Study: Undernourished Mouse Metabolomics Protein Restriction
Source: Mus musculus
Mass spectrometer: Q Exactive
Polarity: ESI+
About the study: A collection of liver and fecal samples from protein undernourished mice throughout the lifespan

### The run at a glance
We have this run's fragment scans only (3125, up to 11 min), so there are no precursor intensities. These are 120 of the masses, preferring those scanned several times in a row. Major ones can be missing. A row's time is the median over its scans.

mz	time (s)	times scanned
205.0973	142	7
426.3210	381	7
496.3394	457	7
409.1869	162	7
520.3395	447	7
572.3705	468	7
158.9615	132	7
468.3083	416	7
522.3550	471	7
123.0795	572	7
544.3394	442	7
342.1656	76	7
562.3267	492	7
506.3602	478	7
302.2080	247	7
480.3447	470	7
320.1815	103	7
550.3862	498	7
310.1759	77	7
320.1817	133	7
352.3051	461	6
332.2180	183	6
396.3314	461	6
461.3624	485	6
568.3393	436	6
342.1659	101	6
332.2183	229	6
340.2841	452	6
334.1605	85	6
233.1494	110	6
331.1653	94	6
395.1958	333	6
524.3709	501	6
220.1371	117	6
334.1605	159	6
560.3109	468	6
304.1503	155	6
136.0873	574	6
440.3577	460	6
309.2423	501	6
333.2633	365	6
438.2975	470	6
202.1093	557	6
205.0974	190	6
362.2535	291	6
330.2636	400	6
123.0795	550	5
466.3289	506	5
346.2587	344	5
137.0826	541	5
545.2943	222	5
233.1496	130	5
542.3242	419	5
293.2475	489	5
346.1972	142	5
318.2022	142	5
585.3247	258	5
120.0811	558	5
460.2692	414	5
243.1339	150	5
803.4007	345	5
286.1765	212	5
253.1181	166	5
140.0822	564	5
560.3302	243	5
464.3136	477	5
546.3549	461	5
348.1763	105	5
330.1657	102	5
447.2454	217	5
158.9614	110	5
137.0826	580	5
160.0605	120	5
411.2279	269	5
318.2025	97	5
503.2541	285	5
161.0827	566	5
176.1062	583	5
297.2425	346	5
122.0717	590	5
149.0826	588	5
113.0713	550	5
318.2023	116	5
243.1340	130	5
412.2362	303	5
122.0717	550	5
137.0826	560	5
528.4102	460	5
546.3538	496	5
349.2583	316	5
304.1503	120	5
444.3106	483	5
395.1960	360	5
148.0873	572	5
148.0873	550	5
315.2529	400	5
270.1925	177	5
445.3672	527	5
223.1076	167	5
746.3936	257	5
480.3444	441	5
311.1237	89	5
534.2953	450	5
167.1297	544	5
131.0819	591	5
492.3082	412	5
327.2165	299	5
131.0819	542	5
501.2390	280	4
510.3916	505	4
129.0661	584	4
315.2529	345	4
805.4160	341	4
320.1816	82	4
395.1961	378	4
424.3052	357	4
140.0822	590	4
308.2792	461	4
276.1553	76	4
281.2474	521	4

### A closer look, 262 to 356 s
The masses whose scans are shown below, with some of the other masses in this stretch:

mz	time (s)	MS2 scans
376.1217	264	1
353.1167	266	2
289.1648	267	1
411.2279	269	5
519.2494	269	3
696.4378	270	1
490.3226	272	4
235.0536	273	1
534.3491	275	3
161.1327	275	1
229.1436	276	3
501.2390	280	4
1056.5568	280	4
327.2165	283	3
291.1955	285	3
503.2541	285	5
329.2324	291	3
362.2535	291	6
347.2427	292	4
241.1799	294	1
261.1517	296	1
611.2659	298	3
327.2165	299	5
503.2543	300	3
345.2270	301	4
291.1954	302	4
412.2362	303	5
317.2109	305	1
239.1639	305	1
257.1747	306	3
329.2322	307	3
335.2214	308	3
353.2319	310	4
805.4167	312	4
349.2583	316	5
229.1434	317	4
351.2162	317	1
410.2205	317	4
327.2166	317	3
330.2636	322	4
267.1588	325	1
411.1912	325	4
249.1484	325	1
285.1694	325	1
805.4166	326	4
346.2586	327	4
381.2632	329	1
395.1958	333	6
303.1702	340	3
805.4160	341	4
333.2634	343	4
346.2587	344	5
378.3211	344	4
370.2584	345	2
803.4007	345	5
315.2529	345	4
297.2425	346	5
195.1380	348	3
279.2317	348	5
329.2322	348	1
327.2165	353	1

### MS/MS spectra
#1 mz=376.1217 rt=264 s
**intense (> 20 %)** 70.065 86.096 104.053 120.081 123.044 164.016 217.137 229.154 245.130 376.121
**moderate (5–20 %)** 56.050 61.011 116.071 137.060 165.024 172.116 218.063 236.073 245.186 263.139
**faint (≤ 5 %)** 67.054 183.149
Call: Low-mass fragments fit 137.060 C8H9O2+, 123.044 C7H7O2+, 120.081 C8H10N+, 116.071 C5H10NO2+, 86.096 C5H12N+, 70.065 C4H8N+, 56.050 C3H6N+.

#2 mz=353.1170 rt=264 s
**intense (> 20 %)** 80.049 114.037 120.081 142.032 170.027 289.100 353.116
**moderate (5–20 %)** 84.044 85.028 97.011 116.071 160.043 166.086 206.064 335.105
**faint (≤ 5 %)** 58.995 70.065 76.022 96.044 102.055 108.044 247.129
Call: The ion is C16H21N2O5S+. Confidence 0.95.
Fragment ions:
353.116 precursor
335.105 C16H19N2O4S+
289.100 C15H17N2O2S+
206.064 C11H12NOS+
170.027 C7H8NO2S+
166.086 C9H12NO2+
160.043 C6H10NO2S+
142.032 C6H8NOS+
120.081 C8H10N+
116.071 C5H10NO2+
114.037 C5H8NS+
108.044 C6H6NO+
97.011 C5H5S+
85.028 C4H5O2+
84.044 C4H6NO+
80.049 C5H6N+
76.022 C2H6NS+
58.995 C2H3S+
Structure candidates for C16H22N2O6S [M+H-H2O]+, most likely first:
13% O=C(O)CCC(O)NC(CS)C(=O)NC(Cc1ccccc1)C(=O)O (in silico)
87% not listed

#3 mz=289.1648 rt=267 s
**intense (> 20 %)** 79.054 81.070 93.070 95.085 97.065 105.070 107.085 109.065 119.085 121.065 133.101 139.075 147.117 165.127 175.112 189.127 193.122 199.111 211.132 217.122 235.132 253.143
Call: Likely formula C14H24O6 ([M+H]+, ion C14H25O6+). Confidence 0.98.
Fragment ions:
253.143 C14H21O4+
235.132 C14H19O3+
217.122 C14H17O2+
211.132 C12H19O3+
199.111 C14H15O+
193.122 C12H17O2+
189.127 C13H17O+
175.112 C12H15O+
165.127 C11H17O+
147.117 C11H15+
139.075 C8H11O2+
133.101 C10H13+
121.065 C8H9O+
119.085 C9H11+
109.065 C7H9O+
107.085 C8H11+
105.070 C8H9+
97.065 C6H9O+
95.085 C7H11+
93.070 C7H9+
81.070 C6H9+
79.054 C6H7+
Structure candidates for C14H24O6 [M+H]+, most likely first:
30% 3,10-dihydroxy-4,9-dimethyldodec-6-enedioic acid, CC(CC=CCC(C)C(O)CC(=O)O)C(O)CC(=O)O
70% not listed

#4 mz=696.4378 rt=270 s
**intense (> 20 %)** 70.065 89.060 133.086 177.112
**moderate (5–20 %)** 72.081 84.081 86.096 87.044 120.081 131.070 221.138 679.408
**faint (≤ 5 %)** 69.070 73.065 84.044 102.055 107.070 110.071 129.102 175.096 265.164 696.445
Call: The ion is C30H66NO16+. Confidence 0.99. Likely class: Organooxygen compounds.
Fragment ions:
221.138 C10H21O5+
177.112 C8H17O4+
133.086 C6H13O3+
131.070 C6H11O3+
89.060 C4H9O2+
87.044 C4H7O2+

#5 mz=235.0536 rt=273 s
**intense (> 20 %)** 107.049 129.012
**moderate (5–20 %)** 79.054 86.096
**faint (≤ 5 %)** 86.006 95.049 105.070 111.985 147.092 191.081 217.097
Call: Best ion formula, uncertain: C11H11N2O2S+. Confidence 0.64.
Fragment ions:
129.012 C4H5N2OS+
107.049 C7H7O+
79.054 C6H7+

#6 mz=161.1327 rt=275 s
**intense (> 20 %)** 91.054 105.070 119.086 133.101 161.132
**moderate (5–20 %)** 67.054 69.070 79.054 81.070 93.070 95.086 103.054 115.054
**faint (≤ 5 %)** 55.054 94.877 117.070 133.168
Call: The ion is C12H17+. May be an in-source fragment. Confidence 0.99.
Fragment ions:
161.132 precursor
133.101 C10H13+
119.086 C9H11+
117.070 C9H9+
105.070 C8H9+
103.054 C8H7+
95.086 C7H11+
93.070 C7H9+
91.054 C7H7+
81.070 C6H9+
79.054 C6H7+
69.070 C5H9+
67.054 C5H7+
55.054 C4H7+

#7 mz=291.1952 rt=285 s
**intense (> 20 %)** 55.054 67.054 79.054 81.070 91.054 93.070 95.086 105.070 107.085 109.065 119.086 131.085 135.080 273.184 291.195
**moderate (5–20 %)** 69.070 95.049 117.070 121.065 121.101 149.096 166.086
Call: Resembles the [M+H-H2O]+ spectrum of FA 18:3;O2 (m/z 293.2111); the precursor differs by -H2. Ion formula C18H27O3+. Treat the relationship as a lead only.
Fragment ions:
291.195 precursor
273.184 C18H25O2+
149.096 C10H13O+
135.080 C9H11O+
131.085 C10H11+
121.101 C9H13+
121.065 C8H9O+
119.086 C9H11+
117.070 C9H9+
109.065 C7H9O+
107.085 C8H11+
105.070 C8H9+
95.086 C7H11+
95.049 C6H7O+
93.070 C7H9+
91.054 C7H7+
81.070 C6H9+
79.054 C6H7+
69.070 C5H9+
67.054 C5H7+
55.054 C4H7+

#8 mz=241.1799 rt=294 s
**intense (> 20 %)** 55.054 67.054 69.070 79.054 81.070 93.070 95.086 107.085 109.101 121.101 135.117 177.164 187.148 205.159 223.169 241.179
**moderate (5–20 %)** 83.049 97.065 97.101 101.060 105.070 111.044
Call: The ion is C14H25O3+. Confidence 0.99.
Fragment ions:
241.179 precursor
223.169 C14H23O2+
205.159 C14H21O+
187.148 C14H19+
177.164 C13H21+
135.117 C10H15+
121.101 C9H13+
111.044 C6H7O2+
109.101 C8H13+
107.085 C8H11+
105.070 C8H9+
101.060 C5H9O2+
97.101 C7H13+
97.065 C6H9O+
95.086 C7H11+
93.070 C7H9+
83.049 C5H7O+
81.070 C6H9+
79.054 C6H7+
69.070 C5H9+
67.054 C5H7+
55.054 C4H7+

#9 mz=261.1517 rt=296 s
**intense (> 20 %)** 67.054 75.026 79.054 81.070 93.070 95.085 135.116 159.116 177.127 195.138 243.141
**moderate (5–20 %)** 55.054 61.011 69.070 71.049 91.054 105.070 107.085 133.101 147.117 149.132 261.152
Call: Level 4: C13H25O3S+.
Fragment ions:
261.152 precursor
243.141 C13H23O2S+
195.138 C12H19O2+
177.127 C12H17O+
159.116 C12H15+
149.132 C11H17+
147.117 C11H15+
135.116 C10H15+
133.101 C10H13+
107.085 C8H11+
105.070 C8H9+
95.085 C7H11+
93.070 C7H9+
91.054 C7H7+
81.070 C6H9+
79.054 C6H7+
75.026 C3H7S+
71.049 C4H7O+
69.070 C5H9+
67.054 C5H7+
61.011 C2H5S+
55.054 C4H7+

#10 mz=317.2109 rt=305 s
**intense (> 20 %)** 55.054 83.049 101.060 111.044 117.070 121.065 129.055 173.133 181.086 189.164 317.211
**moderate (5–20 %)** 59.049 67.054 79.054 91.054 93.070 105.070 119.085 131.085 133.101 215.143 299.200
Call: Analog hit: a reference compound | CCC=CCC(O)C=CC1C(O)CC2OC(=CCCCC(=O)O)CC21 | [M+H]+ | delta -34.0055 | -H2O2. That gives C20H28O3 ([M+H]+). The link is tentative.
Fragment ions:
317.211 precursor
299.200 C20H27O2+
181.086 C10H13O3+
131.085 C10H11+
129.055 C6H9O3+
121.065 C8H9O+
119.085 C9H11+
117.070 C9H9+
111.044 C6H7O2+
105.070 C8H9+
101.060 C5H9O2+
93.070 C7H9+
91.054 C7H7+
83.049 C5H7O+
79.054 C6H7+
67.054 C5H7+
55.054 C4H7+

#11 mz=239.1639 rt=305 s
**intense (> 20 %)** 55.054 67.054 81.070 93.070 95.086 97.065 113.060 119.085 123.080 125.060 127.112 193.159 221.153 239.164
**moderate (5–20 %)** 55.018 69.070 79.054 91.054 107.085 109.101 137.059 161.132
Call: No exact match. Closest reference: 5-(6-Methyl-6-hydroxyheptyl)furan-2(5H)-one, CC(C)(O)CCCCCC1C=CC(=O)O1 ([M+H-H2O]+ 195.1380), shifted by +44.0262 (+C2H4O). Ion formula C14H23O3+. The link is tentative.
Fragment ions:
239.164 precursor
221.153 C14H21O2+
193.159 C13H21O+
127.112 C8H15O+
125.060 C7H9O2+
123.080 C8H11O+
119.085 C9H11+
113.060 C6H9O2+
109.101 C8H13+
107.085 C8H11+
97.065 C6H9O+
95.086 C7H11+
93.070 C7H9+
91.054 C7H7+
81.070 C6H9+
79.054 C6H7+
69.070 C5H9+
67.054 C5H7+
55.054 C4H7+
55.018 C3H3O+

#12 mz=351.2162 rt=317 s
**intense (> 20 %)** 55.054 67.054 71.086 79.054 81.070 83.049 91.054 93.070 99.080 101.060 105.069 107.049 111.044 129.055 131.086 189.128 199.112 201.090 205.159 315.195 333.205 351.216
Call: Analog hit: 6,15-diketo-13,14-dihydroprostaglandinf1alpha | CCCCCC(=O)CCC1C(O)CC(O)C1CC(=O)CCCCC(=O)O | [M+H-H2O]+ | delta -2.0157 | -H2. Ion formula C20H31O5+. The link is tentative.
Fragment ions:
351.216 precursor
333.205 C20H29O4+
315.195 C20H27O3+
205.159 C14H21O+
189.128 C13H17O+
131.086 C10H11+
129.055 C6H9O3+
111.044 C6H7O2+
105.069 C8H9+
101.060 C5H9O2+
99.080 C6H11O+
93.070 C7H9+
91.054 C7H7+
83.049 C5H7O+
81.070 C6H9+
79.054 C6H7+
71.086 C5H11+
67.054 C5H7+
55.054 C4H7+

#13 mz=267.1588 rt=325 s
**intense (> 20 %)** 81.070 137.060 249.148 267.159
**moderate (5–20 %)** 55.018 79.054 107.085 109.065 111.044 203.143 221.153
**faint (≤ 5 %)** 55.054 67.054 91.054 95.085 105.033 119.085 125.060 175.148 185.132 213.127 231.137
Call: The ion is C15H23O4+. Confidence 1.00.
Fragment ions:
267.159 precursor
249.148 C15H21O3+
221.153 C14H21O2+
213.127 C15H17O+
203.143 C14H19O+
185.132 C14H17+
137.060 C8H9O2+
119.085 C9H11+
111.044 C6H7O2+
109.065 C7H9O+
107.085 C8H11+
105.033 C7H5O+
95.085 C7H11+
81.070 C6H9+
79.054 C6H7+
55.018 C3H3O+

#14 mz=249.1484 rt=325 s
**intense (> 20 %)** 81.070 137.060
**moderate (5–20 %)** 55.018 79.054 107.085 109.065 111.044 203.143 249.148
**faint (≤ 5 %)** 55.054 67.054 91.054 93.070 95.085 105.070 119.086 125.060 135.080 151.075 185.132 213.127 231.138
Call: The ion is C15H21O3+. Confidence 1.00.
Fragment ions:
249.148 precursor
203.143 C14H19O+
185.132 C14H17+
151.075 C9H11O2+
137.060 C8H9O2+
125.060 C7H9O2+
119.086 C9H11+
111.044 C6H7O2+
109.065 C7H9O+
107.085 C8H11+
105.070 C8H9+
95.085 C7H11+
81.070 C6H9+
79.054 C6H7+
55.054 C4H7+
55.018 C3H3O+

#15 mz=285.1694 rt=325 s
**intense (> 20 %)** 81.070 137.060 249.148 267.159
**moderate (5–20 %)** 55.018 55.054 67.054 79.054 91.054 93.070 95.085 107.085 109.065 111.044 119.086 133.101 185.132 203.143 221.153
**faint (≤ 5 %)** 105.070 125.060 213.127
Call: The ion is C15H25O5+. Confidence 1.00.
Fragment ions:
267.159 C15H23O4+
249.148 C15H21O3+
221.153 C14H21O2+
213.127 C15H17O+
203.143 C14H19O+
185.132 C14H17+
137.060 C8H9O2+
133.101 C10H13+
125.060 C7H9O2+
119.086 C9H11+
111.044 C6H7O2+
109.065 C7H9O+
107.085 C8H11+
105.070 C8H9+
95.085 C7H11+
93.070 C7H9+
91.054 C7H7+
81.070 C6H9+
79.054 C6H7+
67.054 C5H7+
55.054 C4H7+
55.018 C3H3O+

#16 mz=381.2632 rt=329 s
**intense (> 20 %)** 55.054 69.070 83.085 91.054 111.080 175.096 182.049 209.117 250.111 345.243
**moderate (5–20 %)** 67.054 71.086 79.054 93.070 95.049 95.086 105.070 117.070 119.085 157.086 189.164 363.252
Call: Best ion formula, uncertain: C22H37O5+. Confidence 0.71.
Fragment ions:
363.252 C22H35O4+
345.243 C22H33O3+
209.117 C12H17O3+
189.164 C14H21+
175.096 C8H15O4+
157.086 C8H13O3+
119.085 C9H11+
117.070 C9H9+
111.080 C7H11O+
105.070 C8H9+
95.086 C7H11+
95.049 C6H7O+
93.070 C7H9+
91.054 C7H7+
83.085 C6H11+
79.054 C6H7+
71.086 C5H11+
69.070 C5H9+
67.054 C5H7+
55.054 C4H7+

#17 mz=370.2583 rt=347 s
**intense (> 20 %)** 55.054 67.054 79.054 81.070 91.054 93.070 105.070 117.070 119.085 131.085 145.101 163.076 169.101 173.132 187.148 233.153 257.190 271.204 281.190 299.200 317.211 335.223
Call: Prostaglandin E2, CCCCCC(O)C=CC1C(O)CC(=O)C1CC=CCCCC(=O)O or a close isomer (C20H32O5, [M+NH4]+). Confidence 0.90. Likely class: Fatty Acyls.
Fragment ions:
317.211 C20H29O3+
299.200 C20H27O2+
281.190 C20H25O+
271.204 C19H27O+
257.190 C18H25O+
187.148 C14H19+
173.132 C13H17+
169.101 C13H13+
163.076 C10H11O2+
145.101 C11H13+
131.085 C10H11+
119.085 C9H11+
117.070 C9H9+
105.070 C8H9+
93.070 C7H9+
91.054 C7H7+
81.070 C6H9+
79.054 C6H7+
67.054 C5H7+
55.054 C4H7+
Structure candidates for C20H32O5 [M+NH4]+, most likely first:
34% Prostaglandin E2, CCCCCC(O)C=CC1C(O)CC(=O)C1CC=CCCCC(=O)O
6% PGI2, CCCCCC(O)C=CC1C(O)CC2OC(=CCCCC(=O)O)CC21
6% CCCCCC=CCC(O)C=CC1C(=O)CC(O)C1CCCC(=O)O
4% CCCCC(O)CC=CC1C(O)CC(=O)C1CC=CCCCC(=O)O
3% CCCCCC(O)C=CC1C(O)CC2OCC(=CCCCC(=O)O)C21
47% not listed

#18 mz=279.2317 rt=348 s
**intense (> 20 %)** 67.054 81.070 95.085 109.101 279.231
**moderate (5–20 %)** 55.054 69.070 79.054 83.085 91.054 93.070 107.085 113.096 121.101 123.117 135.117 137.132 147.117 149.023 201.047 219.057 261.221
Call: The ion is C18H31O2+. Confidence 1.00. Likely class: Fatty Acyls.
Fragment ions:
279.231 precursor
261.221 C18H29O+
147.117 C11H15+
137.132 C10H17+
135.117 C10H15+
123.117 C9H15+
121.101 C9H13+
113.096 C7H13O+
109.101 C8H13+
107.085 C8H11+
95.085 C7H11+
93.070 C7H9+
91.054 C7H7+
83.085 C6H11+
81.070 C6H9+
79.054 C6H7+
69.070 C5H9+
67.054 C5H7+
55.054 C4H7+

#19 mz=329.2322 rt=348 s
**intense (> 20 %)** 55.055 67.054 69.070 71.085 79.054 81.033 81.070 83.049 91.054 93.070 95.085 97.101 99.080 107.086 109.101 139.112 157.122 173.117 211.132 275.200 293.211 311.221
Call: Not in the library, but it fragments like FA 18:2;O offset by +31.9898 = +O2. So [M+H]+ of C18H32O5. The link is tentative.
Fragment ions:
311.221 C18H31O4+
293.211 C18H29O3+
275.200 C18H27O2+
139.112 C9H15O+
109.101 C8H13+
107.086 C8H11+
99.080 C6H11O+
97.101 C7H13+
95.085 C7H11+
93.070 C7H9+
91.054 C7H7+
83.049 C5H7O+
81.070 C6H9+
79.054 C6H7+
71.085 C5H11+
69.070 C5H9+
67.054 C5H7+
55.055 C4H7+

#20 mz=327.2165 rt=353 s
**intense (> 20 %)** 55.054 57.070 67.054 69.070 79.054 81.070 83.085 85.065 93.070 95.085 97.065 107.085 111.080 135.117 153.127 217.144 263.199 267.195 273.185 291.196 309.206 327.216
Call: Best ion formula, uncertain: C18H31O5+. Confidence 0.53.
Fragment ions:
327.216 precursor
309.206 C18H29O4+
291.196 C18H27O3+
273.185 C18H25O2+
267.195 C16H27O3+
217.144 C11H21O4+
153.127 C10H17O+
135.117 C10H15+
111.080 C7H11O+
107.085 C8H11+
97.065 C6H9O+
95.085 C7H11+
93.070 C7H9+
85.065 C5H9O+
83.085 C6H11+
81.070 C6H9+
79.054 C6H7+
69.070 C5H9+
67.054 C5H7+
57.070 C4H9+
55.054 C4H7+

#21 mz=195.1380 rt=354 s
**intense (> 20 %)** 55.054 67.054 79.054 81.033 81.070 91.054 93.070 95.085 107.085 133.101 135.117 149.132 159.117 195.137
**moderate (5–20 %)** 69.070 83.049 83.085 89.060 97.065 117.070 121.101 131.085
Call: The ion is C12H19O2+. Confidence 1.00.
Fragment ions:
195.137 precursor
159.117 C12H15+
149.132 C11H17+
135.117 C10H15+
133.101 C10H13+
131.085 C10H11+
121.101 C9H13+
117.070 C9H9+
107.085 C8H11+
97.065 C6H9O+
95.085 C7H11+
93.070 C7H9+
91.054 C7H7+
83.085 C6H11+
83.049 C5H7O+
81.070 C6H9+
81.033 C5H5O+
79.054 C6H7+
69.070 C5H9+
67.054 C5H7+
55.054 C4H7+

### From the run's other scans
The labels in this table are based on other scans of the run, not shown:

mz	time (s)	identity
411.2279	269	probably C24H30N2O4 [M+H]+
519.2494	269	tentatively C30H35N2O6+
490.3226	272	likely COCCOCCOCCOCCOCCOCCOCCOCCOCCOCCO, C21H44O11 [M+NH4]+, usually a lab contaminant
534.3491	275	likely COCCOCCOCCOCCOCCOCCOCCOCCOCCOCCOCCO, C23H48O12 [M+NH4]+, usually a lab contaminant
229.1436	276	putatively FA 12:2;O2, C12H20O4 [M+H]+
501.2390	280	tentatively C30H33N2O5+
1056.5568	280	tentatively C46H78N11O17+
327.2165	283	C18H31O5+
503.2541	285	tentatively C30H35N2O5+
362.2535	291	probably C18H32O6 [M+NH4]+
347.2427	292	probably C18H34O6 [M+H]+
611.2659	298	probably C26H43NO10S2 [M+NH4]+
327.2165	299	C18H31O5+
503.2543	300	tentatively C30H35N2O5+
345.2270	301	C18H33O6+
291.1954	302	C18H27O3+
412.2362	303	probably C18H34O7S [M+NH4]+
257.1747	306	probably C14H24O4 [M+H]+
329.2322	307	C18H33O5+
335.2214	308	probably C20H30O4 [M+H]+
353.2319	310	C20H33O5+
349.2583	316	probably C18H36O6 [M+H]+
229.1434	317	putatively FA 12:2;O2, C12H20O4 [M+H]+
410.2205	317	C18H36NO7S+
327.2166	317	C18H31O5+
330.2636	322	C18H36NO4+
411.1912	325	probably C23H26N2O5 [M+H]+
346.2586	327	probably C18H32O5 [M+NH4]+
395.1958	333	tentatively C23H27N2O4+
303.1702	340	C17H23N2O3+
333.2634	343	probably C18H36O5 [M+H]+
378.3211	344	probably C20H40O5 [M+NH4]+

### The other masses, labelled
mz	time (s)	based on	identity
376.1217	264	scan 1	unknown
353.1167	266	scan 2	C16H21N2O5S+
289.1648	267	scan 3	probably C14H24O6 [M+H]+
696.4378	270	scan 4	C30H66NO16+, in a PEG-type series, so probably a contaminant
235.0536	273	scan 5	tentatively C11H11N2O2S+
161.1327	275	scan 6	C12H17+
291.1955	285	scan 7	C18H27O3+
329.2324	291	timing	probably [M+H-H2O]+ of the molecule that gives 347.2427 (C18H34O6)
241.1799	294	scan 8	C14H25O3+
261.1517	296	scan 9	C13H25O3S+
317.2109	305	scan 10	probably C20H28O3 [M+H]+
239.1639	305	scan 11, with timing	probably [M+H-H2O]+ of the molecule that gives 257.1747 (C14H24O4)
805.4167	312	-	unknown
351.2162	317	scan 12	C20H31O5+
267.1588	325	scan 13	C15H23O4+
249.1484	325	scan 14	C15H21O3+
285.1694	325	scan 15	C15H25O5+
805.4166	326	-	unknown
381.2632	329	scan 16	tentatively C22H37O5+
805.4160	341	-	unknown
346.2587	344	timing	probably [M+NH4]+ of the molecule that gives 329.2322 (C18H32O5)
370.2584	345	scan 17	Prostaglandin E2 or an isomer, C20H32O5 [M+NH4]+
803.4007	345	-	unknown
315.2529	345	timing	probably [M+H-H2O]+ of the molecule that gives 333.2634 (C18H36O5)
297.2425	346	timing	probably [M+H-2H2O]+ of the molecule that gives 333.2634 (C18H36O5)
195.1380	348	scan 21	C12H19O2+
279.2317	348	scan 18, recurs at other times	C18H31O2+ (perhaps background, or a peak's tail)
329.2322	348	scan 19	probably C18H32O5 [M+H]+
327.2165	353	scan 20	tentatively C18H31O5+

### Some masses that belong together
- At 292 s, 2 masses probably come from one molecule, C18H34O6: 347.2427 [M+H]+ and 329.2324 [M+H-H2O]+.
- At 306 s, 2 masses probably come from one molecule, C14H24O4: 257.1747 [M+H]+ and 239.1639 [M+H-H2O]+.
- At 343 s, 3 masses probably come from one molecule, C18H36O5: 333.2634 [M+H]+, 315.2529 [M+H-H2O]+ and 297.2425 [M+H-2H2O]+.
- At 348 s, 2 masses probably come from one molecule, C18H32O5: 329.2322 [M+H]+ and 346.2587 [M+NH4]+.